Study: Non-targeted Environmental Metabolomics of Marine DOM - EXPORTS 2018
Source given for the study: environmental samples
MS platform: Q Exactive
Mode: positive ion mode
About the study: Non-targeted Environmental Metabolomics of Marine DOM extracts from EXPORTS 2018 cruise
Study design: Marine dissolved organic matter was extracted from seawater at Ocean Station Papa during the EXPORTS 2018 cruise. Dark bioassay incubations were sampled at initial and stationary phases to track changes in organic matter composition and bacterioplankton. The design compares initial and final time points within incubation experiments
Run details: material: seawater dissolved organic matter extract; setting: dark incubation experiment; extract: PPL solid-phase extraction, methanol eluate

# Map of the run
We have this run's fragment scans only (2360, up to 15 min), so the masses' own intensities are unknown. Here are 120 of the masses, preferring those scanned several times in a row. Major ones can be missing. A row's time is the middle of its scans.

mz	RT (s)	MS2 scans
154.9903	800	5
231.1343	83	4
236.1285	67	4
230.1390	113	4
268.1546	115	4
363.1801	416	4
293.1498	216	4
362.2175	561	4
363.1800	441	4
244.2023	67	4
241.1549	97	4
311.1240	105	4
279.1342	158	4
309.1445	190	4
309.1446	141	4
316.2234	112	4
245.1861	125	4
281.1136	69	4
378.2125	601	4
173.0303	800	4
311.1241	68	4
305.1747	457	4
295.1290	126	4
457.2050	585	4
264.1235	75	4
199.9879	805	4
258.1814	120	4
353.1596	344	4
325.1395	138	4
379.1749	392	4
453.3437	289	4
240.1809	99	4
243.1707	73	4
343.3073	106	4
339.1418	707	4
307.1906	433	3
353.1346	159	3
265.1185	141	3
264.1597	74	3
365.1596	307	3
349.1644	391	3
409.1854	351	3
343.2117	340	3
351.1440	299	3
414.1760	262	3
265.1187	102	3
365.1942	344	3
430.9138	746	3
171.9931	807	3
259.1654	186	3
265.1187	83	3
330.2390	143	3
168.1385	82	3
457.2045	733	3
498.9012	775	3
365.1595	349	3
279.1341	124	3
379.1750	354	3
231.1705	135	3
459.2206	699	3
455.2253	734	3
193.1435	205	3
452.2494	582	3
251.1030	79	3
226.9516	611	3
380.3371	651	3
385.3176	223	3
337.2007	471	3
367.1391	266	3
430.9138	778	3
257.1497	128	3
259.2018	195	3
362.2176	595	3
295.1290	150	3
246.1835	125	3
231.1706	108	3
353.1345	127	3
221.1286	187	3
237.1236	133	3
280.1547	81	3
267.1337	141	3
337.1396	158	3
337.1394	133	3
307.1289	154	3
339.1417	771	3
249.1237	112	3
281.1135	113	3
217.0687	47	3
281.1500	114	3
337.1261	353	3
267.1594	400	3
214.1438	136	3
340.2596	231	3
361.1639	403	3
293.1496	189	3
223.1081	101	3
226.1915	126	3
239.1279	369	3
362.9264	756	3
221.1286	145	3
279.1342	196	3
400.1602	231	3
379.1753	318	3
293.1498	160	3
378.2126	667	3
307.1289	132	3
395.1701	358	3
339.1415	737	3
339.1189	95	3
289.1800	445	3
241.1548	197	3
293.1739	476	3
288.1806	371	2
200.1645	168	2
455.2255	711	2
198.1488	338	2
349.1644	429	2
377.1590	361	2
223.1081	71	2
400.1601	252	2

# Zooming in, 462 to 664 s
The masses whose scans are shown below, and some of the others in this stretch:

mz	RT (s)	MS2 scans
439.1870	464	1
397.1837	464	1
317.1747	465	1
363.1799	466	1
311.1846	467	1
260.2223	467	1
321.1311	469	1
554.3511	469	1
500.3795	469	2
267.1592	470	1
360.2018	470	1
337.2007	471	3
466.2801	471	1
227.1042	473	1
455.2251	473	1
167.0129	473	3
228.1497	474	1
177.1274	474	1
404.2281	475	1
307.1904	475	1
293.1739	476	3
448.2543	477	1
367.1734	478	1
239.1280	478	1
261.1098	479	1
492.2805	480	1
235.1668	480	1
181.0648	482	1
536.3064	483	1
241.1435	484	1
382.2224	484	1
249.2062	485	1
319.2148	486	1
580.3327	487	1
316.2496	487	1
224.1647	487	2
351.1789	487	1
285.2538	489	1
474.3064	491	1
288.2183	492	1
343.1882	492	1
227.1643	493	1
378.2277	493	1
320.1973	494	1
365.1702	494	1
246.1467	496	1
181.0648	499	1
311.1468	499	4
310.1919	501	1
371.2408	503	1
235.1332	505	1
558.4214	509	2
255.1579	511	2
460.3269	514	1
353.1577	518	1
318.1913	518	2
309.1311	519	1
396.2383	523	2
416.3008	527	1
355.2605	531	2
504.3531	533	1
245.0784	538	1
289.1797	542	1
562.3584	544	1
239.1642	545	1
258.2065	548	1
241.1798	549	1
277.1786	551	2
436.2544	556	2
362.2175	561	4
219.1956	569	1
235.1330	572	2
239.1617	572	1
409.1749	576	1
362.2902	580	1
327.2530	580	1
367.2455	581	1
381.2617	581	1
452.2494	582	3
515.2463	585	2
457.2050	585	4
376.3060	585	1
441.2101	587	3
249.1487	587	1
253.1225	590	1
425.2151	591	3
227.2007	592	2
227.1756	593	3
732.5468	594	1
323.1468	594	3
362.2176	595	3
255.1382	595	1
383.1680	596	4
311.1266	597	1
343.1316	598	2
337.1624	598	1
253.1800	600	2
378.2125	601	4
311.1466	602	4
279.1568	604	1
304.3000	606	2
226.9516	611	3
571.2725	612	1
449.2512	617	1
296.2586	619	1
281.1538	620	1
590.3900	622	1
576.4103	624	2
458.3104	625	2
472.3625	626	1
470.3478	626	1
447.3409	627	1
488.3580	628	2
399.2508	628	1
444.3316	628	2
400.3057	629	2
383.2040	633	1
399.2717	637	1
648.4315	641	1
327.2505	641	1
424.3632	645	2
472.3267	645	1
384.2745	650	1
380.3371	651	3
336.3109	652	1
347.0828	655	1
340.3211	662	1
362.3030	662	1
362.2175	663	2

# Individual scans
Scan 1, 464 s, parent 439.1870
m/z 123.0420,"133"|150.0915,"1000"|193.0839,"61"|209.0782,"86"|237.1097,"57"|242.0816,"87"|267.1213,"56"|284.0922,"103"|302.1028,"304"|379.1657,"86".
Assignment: Ion formula probably C24H27N2O6+.
Peaks: m/z 150.0915 C9H12NO+ | m/z 242.0816 C14H12NO3+ | m/z 284.0922 C16H14NO4+ | m/z 302.1028 C16H16NO5+ | m/z 379.1657 C22H23N2O4+ (loss of C2H4O2)

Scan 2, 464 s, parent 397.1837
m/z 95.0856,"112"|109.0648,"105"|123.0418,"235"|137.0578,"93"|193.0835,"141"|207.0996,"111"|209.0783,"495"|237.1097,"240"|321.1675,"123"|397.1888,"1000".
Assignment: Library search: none. Candidate ion formulas, none certain: C18H30NaO8+ 0.20. Low-mass fragments fit 109.0648 C7H9O+, 95.0856 C7H11+.

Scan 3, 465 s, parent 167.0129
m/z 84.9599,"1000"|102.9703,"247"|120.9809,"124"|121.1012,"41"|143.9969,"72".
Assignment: Reads as inorganic or metal-containing ion.

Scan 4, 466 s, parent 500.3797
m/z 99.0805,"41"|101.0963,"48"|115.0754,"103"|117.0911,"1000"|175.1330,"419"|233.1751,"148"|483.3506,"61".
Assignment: Likely PPG (8), CC(O)COC(C)COC(C)COC(C)COC(C)COC(C)COC(C)COC(C)CO (C24H50O9, [M+NH4]+).
Candidates for C24H50O9 [M+NH4]+, with the chance of each: PPG (8), CC(O)COC(C)COC(C)COC(C)COC(C)COC(C)COC(C)COC(C)CO: 0.77 | OCCCOCCCOCCCOCCCOCCCOCCCOCCCOCCCO: 0.05 | CC(O)COC(C)COC(C)COC(C)COCC(C)OCC(C)OCC(C)OCC(C)O: 0.04 | none of these: 0.14
Peaks: m/z 99.0805 C6H11O+ | m/z 101.0963 C6H13O+ | m/z 115.0754 C6H11O2+ | m/z 117.0911 C6H13O2+ | m/z 175.1330 C9H19O3+ | m/z 233.1751 C12H25O4+

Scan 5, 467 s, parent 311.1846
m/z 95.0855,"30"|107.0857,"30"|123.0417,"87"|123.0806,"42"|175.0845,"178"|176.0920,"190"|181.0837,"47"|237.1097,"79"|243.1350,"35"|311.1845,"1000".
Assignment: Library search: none. Formula: undetermined. Low-mass fragments fit 107.0857 C8H11+, 95.0855 C7H11+.

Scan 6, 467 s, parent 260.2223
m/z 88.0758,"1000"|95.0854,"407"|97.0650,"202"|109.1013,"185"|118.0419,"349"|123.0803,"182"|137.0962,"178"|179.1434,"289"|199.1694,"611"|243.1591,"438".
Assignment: Ion formula probably C14H30NO3+.
Candidates for C14H29NO3 [M+H]+, with the chance of each: N,N-bis(2-hydroxyethyl)decanamide, CCCCCCCCCC(=O)N(CCO)CCO: 0.19 | none of these: 0.81
Peaks: m/z 88.0758 C4H10NO+ | m/z 95.0854 C7H11+ | m/z 97.0650 C6H9O+ | m/z 109.1013 C8H13+ | m/z 137.0962 C9H13O+ | m/z 179.1434 C12H19O+ | m/z 199.1694 C12H23O2+ (loss of C2H7NO)

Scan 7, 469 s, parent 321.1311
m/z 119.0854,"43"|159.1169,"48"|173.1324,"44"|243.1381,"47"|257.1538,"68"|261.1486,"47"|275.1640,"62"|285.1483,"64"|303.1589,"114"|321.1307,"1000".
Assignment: Ion formula probably C15H22NaO6+.
Peaks: m/z 119.0854 C9H11+ | m/z 159.1169 C12H15+ | m/z 173.1324 C13H17+ | m/z 321.1307 C15H22NaO6+ precursor

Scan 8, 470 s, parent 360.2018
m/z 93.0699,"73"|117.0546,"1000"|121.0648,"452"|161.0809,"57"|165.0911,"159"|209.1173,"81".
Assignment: Likely COC(=O)COCCOCCOCCOCCOc1ccccc1 (C17H26O7, [M+NH4]+).
Candidates for C17H26O7 [M+NH4]+, with the chance of each: COC(=O)COCCOCCOCCOCCOc1ccccc1: 0.72 | none of these: 0.28
Peaks: m/z 93.0699 C7H9+ | m/z 117.0546 C5H9O3+ | m/z 121.0648 C8H9O+ | m/z 161.0809 C7H13O4+ | m/z 165.0911 C10H13O2+ | m/z 209.1173 C12H17O3+

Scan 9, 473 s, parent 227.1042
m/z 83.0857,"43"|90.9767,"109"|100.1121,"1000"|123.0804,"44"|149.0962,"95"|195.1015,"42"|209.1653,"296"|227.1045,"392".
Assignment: Ion formula C13H16NaO2+; adduct and structure open. Another ion of the same compound would help confirm this. Much of the strong signal is not assigned to this ion.

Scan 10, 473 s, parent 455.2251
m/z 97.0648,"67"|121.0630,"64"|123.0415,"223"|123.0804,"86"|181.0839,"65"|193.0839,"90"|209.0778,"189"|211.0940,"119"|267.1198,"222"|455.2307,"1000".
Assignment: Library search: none. Candidate ion formulas, none certain: C21H36NaO9+ 0.12. Low-mass fragments fit 97.0648 C6H9O+.

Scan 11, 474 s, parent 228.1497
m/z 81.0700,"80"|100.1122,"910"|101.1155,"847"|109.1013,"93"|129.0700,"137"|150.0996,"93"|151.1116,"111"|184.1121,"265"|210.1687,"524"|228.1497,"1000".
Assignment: Ion formula C14H18N3+; adduct and structure open. This scan alone may not settle the call.

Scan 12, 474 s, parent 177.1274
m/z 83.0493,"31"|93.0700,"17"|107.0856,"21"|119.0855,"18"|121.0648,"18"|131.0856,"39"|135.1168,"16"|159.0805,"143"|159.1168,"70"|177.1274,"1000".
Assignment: Ion formula C12H17O+; adduct and structure open.
Peaks: m/z 83.0493 C5H7O+ (loss of C7H10) | m/z 93.0700 C7H9+ (loss of C5H8O) | m/z 107.0856 C8H11+ (loss of C4H6O) | m/z 119.0855 C9H11+ (loss of C3H6O) | m/z 121.0648 C8H9O+ (loss of C4H8) | m/z 131.0856 C10H11+ (loss of C2H6O) | m/z 135.1168 C10H15+ (loss of C2H2O) | m/z 159.1168 C12H15+ (loss of H2O) | m/z 177.1274 C12H17O+ precursor

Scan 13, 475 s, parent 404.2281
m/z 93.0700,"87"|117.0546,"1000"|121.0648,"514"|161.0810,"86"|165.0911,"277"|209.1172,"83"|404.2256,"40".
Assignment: Tentatively COC(=O)COCCOCCOCCOCCOCCOc1ccccc1 (C19H30O8, [M+NH4]+).
Candidates for C19H30O8 [M+NH4]+, with the chance of each: COC(=O)COCCOCCOCCOCCOCCOc1ccccc1: 0.69 | none of these: 0.31
Peaks: m/z 93.0700 C7H9+ | m/z 117.0546 C5H9O3+ | m/z 121.0648 C8H9O+ | m/z 161.0810 C7H13O4+ | m/z 165.0911 C10H13O2+ | m/z 209.1172 C12H17O3+ | m/z 404.2256 C19H34NO8+ precursor

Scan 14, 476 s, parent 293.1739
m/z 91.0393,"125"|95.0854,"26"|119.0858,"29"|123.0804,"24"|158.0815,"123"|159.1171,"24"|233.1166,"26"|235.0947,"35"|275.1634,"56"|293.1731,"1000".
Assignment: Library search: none. Formula: undetermined. Neutral losses: H2O to 275.1634. Low-mass fragments fit 159.1171 C12H15+, 119.0858 C9H11+, 95.0854 C7H11+, 91.0393 C3H7O3+.

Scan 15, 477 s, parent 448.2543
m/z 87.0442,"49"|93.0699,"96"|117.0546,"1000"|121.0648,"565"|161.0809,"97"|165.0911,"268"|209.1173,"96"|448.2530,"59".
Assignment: Likely COC(=O)COCCOCCOCCOCCOCCOCCOc1ccccc1 (C21H34O9, [M+NH4]+). Class: Phenol ethers.
Candidates for C21H34O9 [M+NH4]+, with the chance of each: COC(=O)COCCOCCOCCOCCOCCOCCOc1ccccc1: 0.72 | none of these: 0.28
Peaks: m/z 87.0442 C4H7O2+ | m/z 93.0699 C7H9+ | m/z 117.0546 C5H9O3+ | m/z 121.0648 C8H9O+ | m/z 161.0809 C7H13O4+ | m/z 165.0911 C10H13O2+ | m/z 209.1173 C12H17O3+ | m/z 448.2530 C21H38NO9+ precursor

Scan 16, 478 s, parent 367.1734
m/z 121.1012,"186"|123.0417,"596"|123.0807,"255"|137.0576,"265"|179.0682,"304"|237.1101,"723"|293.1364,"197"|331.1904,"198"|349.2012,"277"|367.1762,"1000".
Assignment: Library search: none. Formula: undetermined. Low-mass fragments fit 121.1012 C9H13+.

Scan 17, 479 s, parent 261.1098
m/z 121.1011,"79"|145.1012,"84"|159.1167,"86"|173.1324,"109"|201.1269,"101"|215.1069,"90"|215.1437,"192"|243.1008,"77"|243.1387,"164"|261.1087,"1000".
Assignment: Likely formula C13H18O4 ([M+Na]+, ion C13H18NaO4+).
Peaks: m/z 121.1011 C9H13+ | m/z 145.1012 C11H13+ | m/z 159.1167 C12H15+ | m/z 261.1087 C13H18NaO4+ precursor

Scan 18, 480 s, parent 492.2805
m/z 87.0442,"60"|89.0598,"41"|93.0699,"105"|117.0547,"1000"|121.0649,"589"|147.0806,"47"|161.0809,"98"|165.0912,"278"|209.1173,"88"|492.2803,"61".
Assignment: Tentatively COC(=O)COCCOCCOCCOCCOCCOCCOCCOc1ccccc1 (C23H38O10, [M+NH4]+).
Candidates for C23H38O10 [M+NH4]+, with the chance of each: COC(=O)COCCOCCOCCOCCOCCOCCOCCOc1ccccc1: 0.64 | O=C(O)CCOCCOCCOCCOCCOCCOCCOCCOc1ccccc1: 0.04 | none of these: 0.32
Peaks: m/z 87.0442 C4H7O2+ | m/z 89.0598 C4H9O2+ | m/z 93.0699 C7H9+ | m/z 117.0547 C5H9O3+ | m/z 121.0649 C8H9O+ | m/z 147.0806 C10H11O+ | m/z 161.0809 C7H13O4+ | m/z 165.0912 C10H13O2+ | m/z 209.1173 C12H17O3+ | m/z 492.2803 C23H42NO10+ precursor

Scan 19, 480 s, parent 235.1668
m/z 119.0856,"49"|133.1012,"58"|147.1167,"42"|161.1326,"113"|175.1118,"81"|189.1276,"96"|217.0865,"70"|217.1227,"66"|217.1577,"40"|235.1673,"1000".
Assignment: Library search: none. Formula: undetermined. Low-mass fragments fit 161.1326 C12H17+.

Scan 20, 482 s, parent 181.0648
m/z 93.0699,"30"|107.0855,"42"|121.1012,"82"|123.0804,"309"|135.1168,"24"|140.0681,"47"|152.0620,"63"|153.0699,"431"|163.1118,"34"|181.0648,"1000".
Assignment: Ion formula probably C13H9O+.
Peaks: m/z 152.0620 C12H8+• | m/z 153.0699 C12H9+ (loss of CO) | m/z 181.0648 C13H9O+ precursor

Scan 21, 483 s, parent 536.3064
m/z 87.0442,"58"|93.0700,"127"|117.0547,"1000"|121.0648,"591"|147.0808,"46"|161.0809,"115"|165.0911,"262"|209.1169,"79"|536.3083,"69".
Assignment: Tentatively COC(=O)COCCOCCOCCOCCOCCOCCOCCOCCOc1ccccc1 (C25H42O11, [M+NH4]+).
Candidates for C25H42O11 [M+NH4]+, with the chance of each: COC(=O)COCCOCCOCCOCCOCCOCCOCCOCCOc1ccccc1: 0.57 | O=C(O)CCOCCOCCOCCOCCOCCOCCOCCOCCOc1ccccc1: 0.08 | none of these: 0.35
Peaks: m/z 87.0442 C4H7O2+ | m/z 93.0700 C7H9+ | m/z 117.0547 C5H9O3+ | m/z 121.0648 C8H9O+ | m/z 147.0808 C10H11O+ | m/z 161.0809 C7H13O4+ | m/z 165.0911 C10H13O2+ | m/z 209.1169 C12H17O3+ | m/z 536.3083 C25H46NO11+ precursor

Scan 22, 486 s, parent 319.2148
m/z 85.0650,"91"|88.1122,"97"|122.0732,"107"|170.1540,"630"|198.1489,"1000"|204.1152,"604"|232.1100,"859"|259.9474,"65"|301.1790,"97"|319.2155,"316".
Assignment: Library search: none. Formula: undetermined. Low-mass fragments fit 170.1540 C10H20NO+, 88.1122 C5H14N+, 85.0650 C5H9O+.

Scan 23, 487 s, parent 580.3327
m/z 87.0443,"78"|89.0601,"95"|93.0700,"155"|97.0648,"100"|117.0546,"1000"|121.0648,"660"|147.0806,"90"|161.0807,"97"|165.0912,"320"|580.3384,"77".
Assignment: Tentatively COC(=O)COCCOCCOCCOCCOCCOCCOCCOCCOCCOc1ccccc1 (C27H46O12, [M+NH4]+).
Candidates for C27H46O12 [M+NH4]+, with the chance of each: COC(=O)COCCOCCOCCOCCOCCOCCOCCOCCOCCOc1ccccc1: 0.55 | O=C(O)CCOCCOCCOCCOCCOCCOCCOCCOCCOCCOc1ccccc1: 0.06 | none of these: 0.39
Peaks: m/z 87.0443 C4H7O2+ | m/z 89.0601 C4H9O2+ | m/z 93.0700 C7H9+ | m/z 97.0648 C6H9O+ | m/z 117.0546 C5H9O3+ | m/z 121.0648 C8H9O+ | m/z 147.0806 C10H11O+ | m/z 161.0807 C7H13O4+ | m/z 165.0912 C10H13O2+ | m/z 580.3384 C27H50NO12+ precursor

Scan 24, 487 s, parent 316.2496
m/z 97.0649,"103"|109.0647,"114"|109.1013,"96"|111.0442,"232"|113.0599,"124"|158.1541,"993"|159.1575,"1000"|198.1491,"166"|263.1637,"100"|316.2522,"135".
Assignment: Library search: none. Formula: undetermined. Low-mass fragments fit 158.1541 C9H20NO+, 113.0599 C6H9O2+, 111.0442 C6H7O2+, 109.1013 C8H13+, 109.0647 C7H9O+, 97.0649 C6H9O+.

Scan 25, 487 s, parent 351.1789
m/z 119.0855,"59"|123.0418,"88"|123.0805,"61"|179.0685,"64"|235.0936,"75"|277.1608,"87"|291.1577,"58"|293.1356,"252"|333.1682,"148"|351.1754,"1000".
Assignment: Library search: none. Formula: undetermined. Neutral losses: H2O to 333.1682, C2H4O2 to 291.1577. Low-mass fragments fit 119.0855 C9H11+.

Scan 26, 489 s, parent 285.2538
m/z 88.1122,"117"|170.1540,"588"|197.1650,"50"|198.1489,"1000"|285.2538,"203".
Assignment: Tentatively N,N'-dipentylhexanediamide, CCCCCNC(=O)CCCCC(=O)NCCCCC (C16H32N2O2, [M+H]+).
Candidates for C16H32N2O2 [M+H]+, with the chance of each: N,N'-dipentylhexanediamide, CCCCCNC(=O)CCCCC(=O)NCCCCC: 0.59 | N,N'-bis(3-methylbutyl)hexanediamide, CC(C)CCNC(=O)CCCCC(=O)NCCC(C)C: 0.06 | none of these: 0.35
Peaks: m/z 88.1122 C5H14N+ | m/z 170.1540 C10H20NO+ | m/z 197.1650 C11H21N2O+ (loss of C5H12O) | m/z 198.1489 C11H20NO2+ (loss of C5H13N) | m/z 285.2538 C16H33N2O2+ precursor

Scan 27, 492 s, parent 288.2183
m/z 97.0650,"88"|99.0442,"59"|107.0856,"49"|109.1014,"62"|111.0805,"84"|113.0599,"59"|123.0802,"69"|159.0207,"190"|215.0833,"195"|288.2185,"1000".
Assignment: Ion formula probably C15H30NO4+. This scan alone may not settle the call.
Peaks: m/z 97.0650 C6H9O+ | m/z 99.0442 C5H7O2+ | m/z 107.0856 C8H11+ | m/z 109.1014 C8H13+ | m/z 111.0805 C7H11O+ | m/z 113.0599 C6H9O2+ | m/z 288.2185 C15H30NO4+ precursor

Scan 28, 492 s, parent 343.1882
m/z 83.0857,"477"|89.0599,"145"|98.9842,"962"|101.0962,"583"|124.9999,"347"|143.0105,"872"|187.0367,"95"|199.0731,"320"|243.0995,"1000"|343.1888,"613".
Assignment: Tentatively bis(2-butoxyethyl) 2-hydroxyethyl phosphate, CCCCOCCOP(=O)(OCCO)OCCOCCCC (C14H31O7P, [M+H]+).
Candidates for C14H31O7P [M+H]+, with the chance of each: bis(2-butoxyethyl) 2-hydroxyethyl phosphate, CCCCOCCOP(=O)(OCCO)OCCOCCCC: 0.63 | CCCCOCCOCCOP(=O)(O)OCCOCCCC (in silico): 0.05 | none of these: 0.32
Peaks: m/z 83.0857 C6H11+ | m/z 89.0599 C4H9O2+ | m/z 98.9842 H4O4P+ | m/z 101.0962 C6H13O+ | m/z 124.9999 C2H6O4P+ | m/z 143.0105 C2H8O5P+ | m/z 187.0367 C4H12O6P+ | m/z 199.0731 C6H16O5P+ | m/z 243.0995 C8H20O6P+ | m/z 343.1888 C14H32O7P+ precursor

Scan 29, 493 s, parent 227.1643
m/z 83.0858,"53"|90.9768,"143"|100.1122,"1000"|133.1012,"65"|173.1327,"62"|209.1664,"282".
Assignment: Likely formula C13H22O3 ([M+H]+, ion C13H23O3+). Much of the strong signal is not assigned to this ion.

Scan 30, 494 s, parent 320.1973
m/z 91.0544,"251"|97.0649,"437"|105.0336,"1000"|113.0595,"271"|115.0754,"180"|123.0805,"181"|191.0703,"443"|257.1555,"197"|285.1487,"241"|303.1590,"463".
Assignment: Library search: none. Candidate ion formulas, none certain: C17H26N3O3+ 0.35. Low-mass fragments fit 115.0754 C6H11O2+, 113.0595 C6H9O2+, 97.0649 C6H9O+, 91.0544 C7H7+.

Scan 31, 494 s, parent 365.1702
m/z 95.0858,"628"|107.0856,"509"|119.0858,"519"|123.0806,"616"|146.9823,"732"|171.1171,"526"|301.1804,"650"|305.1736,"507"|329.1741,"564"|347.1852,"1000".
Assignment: Elutes with scan 28, and the two masses fit one molecule, C14H31O7P, as [M+H]+ there and [M+Na]+ here. That would make the ion C14H31NaO7P+.
Candidates for C14H31O7P [M+Na]+, with the chance of each: bis(2-butoxyethyl) 2-hydroxyethyl phosphate, CCCCOCCOP(=O)(OCCO)OCCOCCCC: 0.15 | none of these: 0.85
Peaks: m/z 95.0858 C7H11+ | m/z 107.0856 C8H11+ | m/z 119.0858 C9H11+ | m/z 146.9823 C2H5NaO4P+ | m/z 171.1171 C13H15+

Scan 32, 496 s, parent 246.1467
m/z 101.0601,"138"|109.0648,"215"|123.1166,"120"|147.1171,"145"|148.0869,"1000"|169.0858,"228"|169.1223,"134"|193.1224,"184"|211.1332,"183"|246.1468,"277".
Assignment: Ion formula probably C13H21NNaO2+.
Peaks: m/z 101.0601 C5H9O2+ | m/z 109.0648 C7H9O+ | m/z 123.1166 C9H15+ | m/z 147.1171 C11H15+ (loss of C2H6NNaO2) | m/z 169.1223 C10H17O2+ (loss of C3H4NNa) | m/z 193.1224 C12H17O2+ (loss of CH4NNa) | m/z 246.1468 C13H21NNaO2+ precursor

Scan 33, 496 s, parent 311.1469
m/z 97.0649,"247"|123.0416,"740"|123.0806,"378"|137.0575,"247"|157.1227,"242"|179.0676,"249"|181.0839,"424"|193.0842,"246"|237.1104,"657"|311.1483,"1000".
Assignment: Ion formula probably C14H24NaO6+.
Peaks: m/z 97.0649 C6H9O+ | m/z 123.0416 C5H8NaO2+ | m/z 137.0575 C6H10NaO2+ | m/z 157.1227 C9H17O2+ | m/z 179.0676 C8H12NaO3+ | m/z 181.0839 C8H14NaO3+ | m/z 193.0842 C9H14NaO3+ | m/z 237.1104 C11H18NaO4+ (loss of C3H6O2) | m/z 311.1483 C14H24NaO6+ precursor

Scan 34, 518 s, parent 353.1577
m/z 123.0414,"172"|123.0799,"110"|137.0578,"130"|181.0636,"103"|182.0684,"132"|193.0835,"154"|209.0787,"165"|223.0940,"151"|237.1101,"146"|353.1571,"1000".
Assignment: Ion formula probably C16H26NaO7+. Another ion of the same compound would help confirm this.
Peaks: m/z 123.0414 C5H8NaO2+ | m/z 137.0578 C6H10NaO2+ | m/z 193.0835 C9H14NaO3+ | m/z 209.0787 C9H14NaO4+ | m/z 223.0940 C10H16NaO4+ | m/z 237.1101 C11H18NaO4+ | m/z 353.1571 C16H26NaO7+ precursor

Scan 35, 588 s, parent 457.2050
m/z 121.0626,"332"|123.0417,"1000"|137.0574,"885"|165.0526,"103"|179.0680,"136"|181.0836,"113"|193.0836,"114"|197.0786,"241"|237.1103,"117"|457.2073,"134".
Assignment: Likely formula C20H34O10 ([M+Na]+, ion C20H34NaO10+).
Peaks: m/z 121.0626 C6H10NaO+ | m/z 123.0417 C5H8NaO2+ | m/z 137.0574 C6H10NaO2+ | m/z 165.0526 C7H10NaO3+ | m/z 179.0680 C8H12NaO3+ | m/z 181.0836 C8H14NaO3+ | m/z 193.0836 C9H14NaO3+ | m/z 197.0786 C8H14NaO4+ | m/z 237.1103 C11H18NaO4+ | m/z 457.2073 C20H34NaO10+ precursor

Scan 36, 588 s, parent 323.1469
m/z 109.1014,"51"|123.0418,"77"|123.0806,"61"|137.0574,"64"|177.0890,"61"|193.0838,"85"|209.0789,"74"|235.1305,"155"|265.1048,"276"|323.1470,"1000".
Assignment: Likely formula C15H24O6 ([M+Na]+, ion C15H24NaO6+).
Peaks: m/z 109.1014 C8H13+ | m/z 123.0418 C5H8NaO2+ | m/z 137.0574 C6H10NaO2+ | m/z 177.0890 C9H14NaO2+ | m/z 193.0838 C9H14NaO3+ | m/z 209.0789 C9H14NaO4+ | m/z 235.1305 C12H20NaO3+ (loss of C3H4O3) | m/z 265.1048 C12H18NaO5+ (loss of C3H6O) | m/z 323.1470 C15H24NaO6+ precursor

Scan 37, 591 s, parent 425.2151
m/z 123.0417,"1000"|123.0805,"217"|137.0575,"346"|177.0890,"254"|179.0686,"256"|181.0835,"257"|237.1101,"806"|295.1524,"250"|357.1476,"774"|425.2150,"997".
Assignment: Likely formula C20H34O8 ([M+Na]+, ion C20H34NaO8+).
Peaks: m/z 123.0417 C5H8NaO2+ | m/z 137.0575 C6H10NaO2+ | m/z 177.0890 C9H14NaO2+ | m/z 179.0686 C8H12NaO3+ | m/z 181.0835 C8H14NaO3+ | m/z 237.1101 C11H18NaO4+ | m/z 295.1524 C14H24NaO5+ | m/z 425.2150 C20H34NaO8+ precursor

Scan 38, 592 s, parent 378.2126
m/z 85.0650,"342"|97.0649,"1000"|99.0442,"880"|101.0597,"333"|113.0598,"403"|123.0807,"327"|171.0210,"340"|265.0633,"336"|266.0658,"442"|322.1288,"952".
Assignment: Likely formula C17H28O8 ([M+NH4]+, ion C17H32NO8+). This scan alone may not settle the call.
Candidates for C17H28O8 [M+NH4]+, with the chance of each: C(OCC(COCC1CO1)(COCC1CO1)COCC1CO1)C1CO1: 0.38 | O=CCCOCC(COCCC=O)(COCCC=O)COCCC=O: 0.03 | none of these: 0.59
Peaks: m/z 85.0650 C5H9O+ | m/z 97.0649 C6H9O+ | m/z 99.0442 C5H7O2+ | m/z 101.0597 C5H9O2+ | m/z 113.0598 C6H9O2+

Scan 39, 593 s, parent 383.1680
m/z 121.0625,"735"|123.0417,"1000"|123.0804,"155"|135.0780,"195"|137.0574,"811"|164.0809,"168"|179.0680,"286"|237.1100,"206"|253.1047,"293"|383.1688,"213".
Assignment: Likely formula C17H28O8 ([M+Na]+, ion C17H28NaO8+).
Peaks: m/z 121.0625 C6H10NaO+ | m/z 123.0417 C5H8NaO2+ | m/z 135.0780 C7H12NaO+ | m/z 137.0574 C6H10NaO2+ | m/z 179.0680 C8H12NaO3+ | m/z 237.1100 C11H18NaO4+ | m/z 253.1047 C11H18NaO5+ | m/z 383.1688 C17H28NaO8+ precursor

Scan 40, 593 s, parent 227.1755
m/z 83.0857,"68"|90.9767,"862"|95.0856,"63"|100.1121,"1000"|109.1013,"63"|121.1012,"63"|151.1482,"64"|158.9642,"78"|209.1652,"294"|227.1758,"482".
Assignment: Tentatively 1,8-diazacyclotetradecane-2,7-dione, O=C1CCCCC(=O)NCCCCCCN1 (C12H22N2O2, [M+H]+). This scan alone may not settle the call.
Candidates for C12H22N2O2 [M+H]+, with the chance of each: 1,8-diazacyclotetradecane-2,7-dione, O=C1CCCCC(=O)NCCCCCCN1: 0.59 | none of these: 0.41
Peaks: m/z 83.0857 C6H11+ | m/z 95.0856 C7H11+ | m/z 100.1121 C6H14N+ | m/z 109.1013 C8H13+ | m/z 121.1012 C9H13+ | m/z 151.1482 C11H19+ (loss of CH4N2O2) | m/z 209.1652 C12H21N2O+ (loss of H2O) | m/z 227.1758 C12H23N2O2+ precursor

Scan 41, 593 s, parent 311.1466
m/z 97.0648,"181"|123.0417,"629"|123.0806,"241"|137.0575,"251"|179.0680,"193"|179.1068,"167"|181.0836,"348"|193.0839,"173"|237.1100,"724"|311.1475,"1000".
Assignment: Likely formula C14H24O6 ([M+Na]+, ion C14H24NaO6+).
Peaks: m/z 97.0648 C6H9O+ | m/z 123.0417 C5H8NaO2+ | m/z 137.0575 C6H10NaO2+ | m/z 179.0680 C8H12NaO3+ | m/z 179.1068 C11H15O2+ | m/z 181.0836 C8H14NaO3+ | m/z 193.0839 C9H14NaO3+ | m/z 237.1100 C11H18NaO4+ (loss of C3H6O2) | m/z 311.1475 C14H24NaO6+ precursor

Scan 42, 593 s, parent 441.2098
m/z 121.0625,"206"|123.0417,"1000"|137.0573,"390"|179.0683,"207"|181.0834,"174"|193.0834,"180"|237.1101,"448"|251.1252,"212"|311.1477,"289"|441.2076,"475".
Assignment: Likely formula C20H34O9 ([M+Na]+, ion C20H34NaO9+).
Peaks: m/z 121.0625 C6H10NaO+ | m/z 123.0417 C5H8NaO2+ | m/z 137.0573 C6H10NaO2+ | m/z 179.0683 C8H12NaO3+ | m/z 181.0834 C8H14NaO3+ | m/z 193.0834 C9H14NaO3+ | m/z 237.1101 C11H18NaO4+ | m/z 251.1252 C12H20NaO4+ | m/z 311.1477 C14H24NaO6+ | m/z 441.2076 C20H34NaO9+ precursor

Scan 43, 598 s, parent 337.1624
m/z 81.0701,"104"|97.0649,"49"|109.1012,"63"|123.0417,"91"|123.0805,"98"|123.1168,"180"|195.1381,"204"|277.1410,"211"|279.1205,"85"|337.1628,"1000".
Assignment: Ion formula probably C16H26NaO6+.
Peaks: m/z 81.0701 C6H9+ | m/z 97.0649 C6H9O+ | m/z 109.1012 C8H13+ | m/z 123.0417 C5H8NaO2+ | m/z 123.1168 C9H15+ | m/z 195.1381 C12H19O2+ | m/z 277.1410 C14H22NaO4+ (loss of C2H4O2) | m/z 279.1205 C13H20NaO5+ (loss of C3H6O) | m/z 337.1628 C16H26NaO6+ precursor

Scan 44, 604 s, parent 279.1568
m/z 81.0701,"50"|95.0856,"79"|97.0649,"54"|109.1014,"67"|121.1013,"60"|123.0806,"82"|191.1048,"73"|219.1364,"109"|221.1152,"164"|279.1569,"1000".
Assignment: Ion formula probably C14H24NaO4+.
Peaks: m/z 81.0701 C6H9+ | m/z 95.0856 C7H11+ | m/z 97.0649 C6H9O+ | m/z 109.1014 C8H13+ | m/z 121.1013 C9H13+ | m/z 191.1048 C10H16NaO2+ (loss of C4H8O2) | m/z 219.1364 C12H20NaO2+ (loss of C2H4O2) | m/z 221.1152 C11H18NaO3+ (loss of C3H6O) | m/z 279.1569 C14H24NaO4+ precursor

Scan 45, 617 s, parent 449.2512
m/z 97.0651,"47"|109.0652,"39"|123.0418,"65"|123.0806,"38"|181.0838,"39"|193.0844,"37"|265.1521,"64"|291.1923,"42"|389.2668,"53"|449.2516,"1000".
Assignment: Ion formula probably C23H38NaO7+.
Peaks: m/z 97.0651 C6H9O+ | m/z 109.0652 C7H9O+ | m/z 123.0418 C5H8NaO2+ | m/z 181.0838 C8H14NaO3+ | m/z 193.0844 C9H14NaO3+ | m/z 291.1923 C16H28NaO3+ | m/z 449.2516 C23H38NaO7+ precursor

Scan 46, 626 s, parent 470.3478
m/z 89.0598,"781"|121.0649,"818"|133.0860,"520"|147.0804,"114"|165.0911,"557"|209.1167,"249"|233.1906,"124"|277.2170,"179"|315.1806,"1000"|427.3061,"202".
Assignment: Ion formula probably C26H48NO6+.
Peaks: m/z 121.0649 C8H9O+ | m/z 147.0804 C10H11O+ | m/z 165.0911 C10H13O2+ | m/z 209.1167 C12H17O3+ | m/z 233.1906 C16H25O+ | m/z 277.2170 C18H29O2+ | m/z 315.1806 C16H27O6+ | m/z 427.3061 C24H43O6+ (loss of C2H5N)

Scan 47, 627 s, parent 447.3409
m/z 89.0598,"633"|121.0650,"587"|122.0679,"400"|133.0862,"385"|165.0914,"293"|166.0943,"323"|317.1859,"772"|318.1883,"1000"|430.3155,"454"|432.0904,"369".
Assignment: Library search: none. Formula: undetermined. Neutral losses: NH3 to 430.3155. Low-mass fragments fit 165.0914 C10H13O2+, 133.0862 C6H13O3+, 121.0650 C8H9O+, 89.0598 C4H9O2+.

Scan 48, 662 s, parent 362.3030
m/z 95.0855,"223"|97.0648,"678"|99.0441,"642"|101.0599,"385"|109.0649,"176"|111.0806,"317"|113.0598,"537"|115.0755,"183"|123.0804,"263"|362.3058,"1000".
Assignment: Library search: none. Formula: undetermined. Low-mass fragments fit 115.0755 C6H11O2+, 113.0598 C6H9O2+, 111.0806 C7H11O+, 109.0649 C7H9O+, 101.0599 C5H9O2+, 99.0441 C5H7O2+, 97.0648 C6H9O+, 95.0855 C7H11+.

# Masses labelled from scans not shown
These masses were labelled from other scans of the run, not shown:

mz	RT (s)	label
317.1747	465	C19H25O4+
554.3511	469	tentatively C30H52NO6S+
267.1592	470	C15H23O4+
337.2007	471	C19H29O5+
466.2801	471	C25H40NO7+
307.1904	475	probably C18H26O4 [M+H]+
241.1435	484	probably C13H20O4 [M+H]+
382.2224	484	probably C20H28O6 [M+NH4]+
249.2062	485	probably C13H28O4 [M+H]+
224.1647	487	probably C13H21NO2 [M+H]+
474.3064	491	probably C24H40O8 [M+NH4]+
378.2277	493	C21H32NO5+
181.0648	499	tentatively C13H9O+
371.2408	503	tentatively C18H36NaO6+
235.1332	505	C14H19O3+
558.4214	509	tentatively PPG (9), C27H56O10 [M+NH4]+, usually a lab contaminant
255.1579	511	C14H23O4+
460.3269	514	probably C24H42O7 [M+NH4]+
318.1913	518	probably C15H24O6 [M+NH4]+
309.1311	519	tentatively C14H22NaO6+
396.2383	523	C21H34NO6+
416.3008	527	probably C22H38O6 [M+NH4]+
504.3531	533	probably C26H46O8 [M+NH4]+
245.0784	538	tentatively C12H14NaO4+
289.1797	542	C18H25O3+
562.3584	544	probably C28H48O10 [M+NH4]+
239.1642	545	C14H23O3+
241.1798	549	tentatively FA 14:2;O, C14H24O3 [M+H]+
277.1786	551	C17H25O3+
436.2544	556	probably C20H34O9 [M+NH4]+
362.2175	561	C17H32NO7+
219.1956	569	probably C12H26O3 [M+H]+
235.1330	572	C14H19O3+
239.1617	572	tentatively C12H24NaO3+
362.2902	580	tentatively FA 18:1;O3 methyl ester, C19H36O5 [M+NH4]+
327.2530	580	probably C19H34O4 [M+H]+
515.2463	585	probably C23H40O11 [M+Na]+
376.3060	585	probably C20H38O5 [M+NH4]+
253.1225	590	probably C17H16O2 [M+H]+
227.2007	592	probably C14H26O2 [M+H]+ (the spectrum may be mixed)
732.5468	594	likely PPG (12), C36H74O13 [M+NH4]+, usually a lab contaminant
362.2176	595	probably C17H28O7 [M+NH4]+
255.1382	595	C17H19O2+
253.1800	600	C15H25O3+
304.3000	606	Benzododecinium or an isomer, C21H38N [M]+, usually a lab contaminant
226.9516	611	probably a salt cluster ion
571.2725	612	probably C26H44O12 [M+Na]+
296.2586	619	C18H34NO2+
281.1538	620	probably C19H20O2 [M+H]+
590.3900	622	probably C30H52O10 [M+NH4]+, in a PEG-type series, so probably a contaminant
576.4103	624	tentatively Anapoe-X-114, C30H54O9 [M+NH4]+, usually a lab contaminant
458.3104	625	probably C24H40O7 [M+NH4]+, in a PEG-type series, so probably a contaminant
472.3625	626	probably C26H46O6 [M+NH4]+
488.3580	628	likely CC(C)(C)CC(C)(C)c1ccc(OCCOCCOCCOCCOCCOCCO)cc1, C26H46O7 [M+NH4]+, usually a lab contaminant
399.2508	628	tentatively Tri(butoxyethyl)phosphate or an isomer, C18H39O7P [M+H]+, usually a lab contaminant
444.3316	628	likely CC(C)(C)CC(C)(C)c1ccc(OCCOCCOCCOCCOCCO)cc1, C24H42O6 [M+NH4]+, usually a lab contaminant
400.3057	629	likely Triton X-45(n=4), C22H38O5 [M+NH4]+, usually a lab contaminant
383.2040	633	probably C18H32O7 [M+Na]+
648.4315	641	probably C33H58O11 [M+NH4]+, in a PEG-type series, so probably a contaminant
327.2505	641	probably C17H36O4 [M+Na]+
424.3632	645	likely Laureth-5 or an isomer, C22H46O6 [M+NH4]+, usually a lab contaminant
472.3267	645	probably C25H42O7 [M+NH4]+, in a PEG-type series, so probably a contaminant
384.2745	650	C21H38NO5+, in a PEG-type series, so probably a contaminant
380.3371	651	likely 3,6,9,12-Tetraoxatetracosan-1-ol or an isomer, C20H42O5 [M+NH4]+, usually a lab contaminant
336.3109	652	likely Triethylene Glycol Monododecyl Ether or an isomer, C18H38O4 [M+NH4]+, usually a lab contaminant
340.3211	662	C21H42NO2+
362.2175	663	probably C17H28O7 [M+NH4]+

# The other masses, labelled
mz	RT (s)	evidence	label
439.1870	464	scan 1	tentatively C24H27N2O6+
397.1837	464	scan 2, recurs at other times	no label (perhaps background, or a peak's tail)
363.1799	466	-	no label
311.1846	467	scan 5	no label
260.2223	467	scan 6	tentatively C14H30NO3+
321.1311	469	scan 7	tentatively C15H22NaO6+
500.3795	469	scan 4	likely PPG (8), C24H50O9 [M+NH4]+, usually a lab contaminant
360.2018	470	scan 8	likely COC(=O)COCCOCCOCCOCCOc1ccccc1, C17H26O7 [M+NH4]+, usually a lab contaminant
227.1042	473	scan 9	probably C13H16NaO2+ (the spectrum may be mixed)
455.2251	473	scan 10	no label
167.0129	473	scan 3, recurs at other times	probably an inorganic or metal-containing ion (perhaps background, or a peak's tail)
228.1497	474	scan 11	probably C14H18N3+
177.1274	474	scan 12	C12H17O+
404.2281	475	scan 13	tentatively COC(=O)COCCOCCOCCOCCOCCOc1ccccc1, C19H30O8 [M+NH4]+, usually a lab contaminant
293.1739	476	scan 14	no label
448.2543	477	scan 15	likely COC(=O)COCCOCCOCCOCCOCCOCCOc1ccccc1, C21H34O9 [M+NH4]+, usually a lab contaminant
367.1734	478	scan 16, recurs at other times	no label (perhaps background, or a peak's tail)
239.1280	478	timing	probably [M+H]+ of the molecule that gives 261.1098 (C13H18O4)
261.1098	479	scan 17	probably C13H18O4 [M+Na]+
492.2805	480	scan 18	tentatively COC(=O)COCCOCCOCCOCCOCCOCCOCCOc1ccccc1, C23H38O10 [M+NH4]+, usually a lab contaminant
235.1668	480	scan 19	no label
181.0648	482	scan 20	tentatively C13H9O+
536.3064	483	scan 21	tentatively COC(=O)COCCOCCOCCOCCOCCOCCOCCOCCOc1ccccc1, C25H42O11 [M+NH4]+, usually a lab contaminant
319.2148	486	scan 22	no label
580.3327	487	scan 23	tentatively COC(=O)COCCOCCOCCOCCOCCOCCOCCOCCOCCOc1ccccc1, C27H46O12 [M+NH4]+, usually a lab contaminant
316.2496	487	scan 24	no label
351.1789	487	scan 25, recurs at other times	no label (perhaps background, or a peak's tail)
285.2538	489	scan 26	tentatively N,N'-dipentylhexanediamide, C16H32N2O2 [M+H]+, usually a lab contaminant
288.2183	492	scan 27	tentatively C15H30NO4+
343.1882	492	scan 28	tentatively bis(2-butoxyethyl) 2-hydroxyethyl phosphate, C14H31O7P [M+H]+, usually a lab contaminant
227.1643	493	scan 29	probably C13H22O3 [M+H]+ (the spectrum may be mixed)
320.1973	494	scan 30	no label
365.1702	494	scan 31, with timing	probably [M+Na]+ of the molecule that gives 343.1882 (tentatively bis(2-butoxyethyl) 2-hydroxyethyl phosphate), usually a lab contaminant
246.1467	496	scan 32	tentatively C13H21NNaO2+
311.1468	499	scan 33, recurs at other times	tentatively C14H24NaO6+ (perhaps background, or a peak's tail)
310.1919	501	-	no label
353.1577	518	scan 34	tentatively C16H26NaO7+
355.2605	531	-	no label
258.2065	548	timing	probably [M+NH4]+ of the molecule that gives 241.1798 (tentatively FA 14:2;O)
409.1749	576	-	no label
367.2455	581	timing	probably [M+Na]+ of the molecule that gives 362.2902 (tentatively FA 18:1;O3 methyl ester)
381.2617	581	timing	probably [M+Na]+ of the molecule that gives 376.3060 (C20H38O5)
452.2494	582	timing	probably [M+NH4]+ of the molecule that gives 457.2050 (C20H34O10)
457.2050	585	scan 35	probably C20H34O10 [M+Na]+
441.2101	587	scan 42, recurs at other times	probably C20H34O9 [M+Na]+ (perhaps background, or a peak's tail)
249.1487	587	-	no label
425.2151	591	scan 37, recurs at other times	probably C20H34O8 [M+Na]+ (perhaps background, or a peak's tail)
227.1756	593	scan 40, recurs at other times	tentatively 1,8-diazacyclotetradecane-2,7-dione, C12H22N2O2 [M+H]+, usually a lab contaminant (perhaps background, or a peak's tail)
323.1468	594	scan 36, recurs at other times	probably C15H24O6 [M+Na]+ (perhaps background, or a peak's tail)
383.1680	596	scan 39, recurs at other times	probably C17H28O8 [M+Na]+ (perhaps background, or a peak's tail)
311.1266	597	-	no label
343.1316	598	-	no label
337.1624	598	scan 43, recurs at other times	tentatively C16H26NaO6+ (perhaps background, or a peak's tail)
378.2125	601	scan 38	probably C17H28O8 [M+NH4]+
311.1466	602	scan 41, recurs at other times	probably C14H24O6 [M+Na]+ (perhaps background, or a peak's tail)
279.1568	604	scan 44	tentatively C14H24NaO4+
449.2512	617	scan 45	tentatively C23H38NaO7+
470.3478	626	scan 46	tentatively C26H48NO6+
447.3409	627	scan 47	no label
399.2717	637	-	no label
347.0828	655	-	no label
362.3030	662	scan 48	no label

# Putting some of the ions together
- At 479 s, 2 masses probably come from one molecule, C13H18O4: 261.1098 [M+Na]+ and 239.1280 [M+H]+.
- At 492 s, 2 masses probably come from one molecule, tentatively bis(2-butoxyethyl) 2-hydroxyethyl phosphate (C14H31O7P), usually a lab contaminant: 343.1882 [M+H]+ and 365.1702 [M+Na]+.
- At 549 s, 2 masses probably come from one molecule, tentatively FA 14:2;O (C14H24O3): 241.1798 [M+H]+ and 258.2065 [M+NH4]+.
- At 580 s, 2 masses probably come from one molecule, tentatively FA 18:1;O3 methyl ester (C19H36O5): 362.2902 [M+NH4]+ and 367.2455 [M+Na]+.
- At 585 s, 2 masses probably come from one molecule, C20H34O10: 457.2050 [M+Na]+ and 452.2494 [M+NH4]+.
- At 585 s, 2 masses probably come from one molecule, C20H38O5: 376.3060 [M+NH4]+ and 381.2617 [M+Na]+.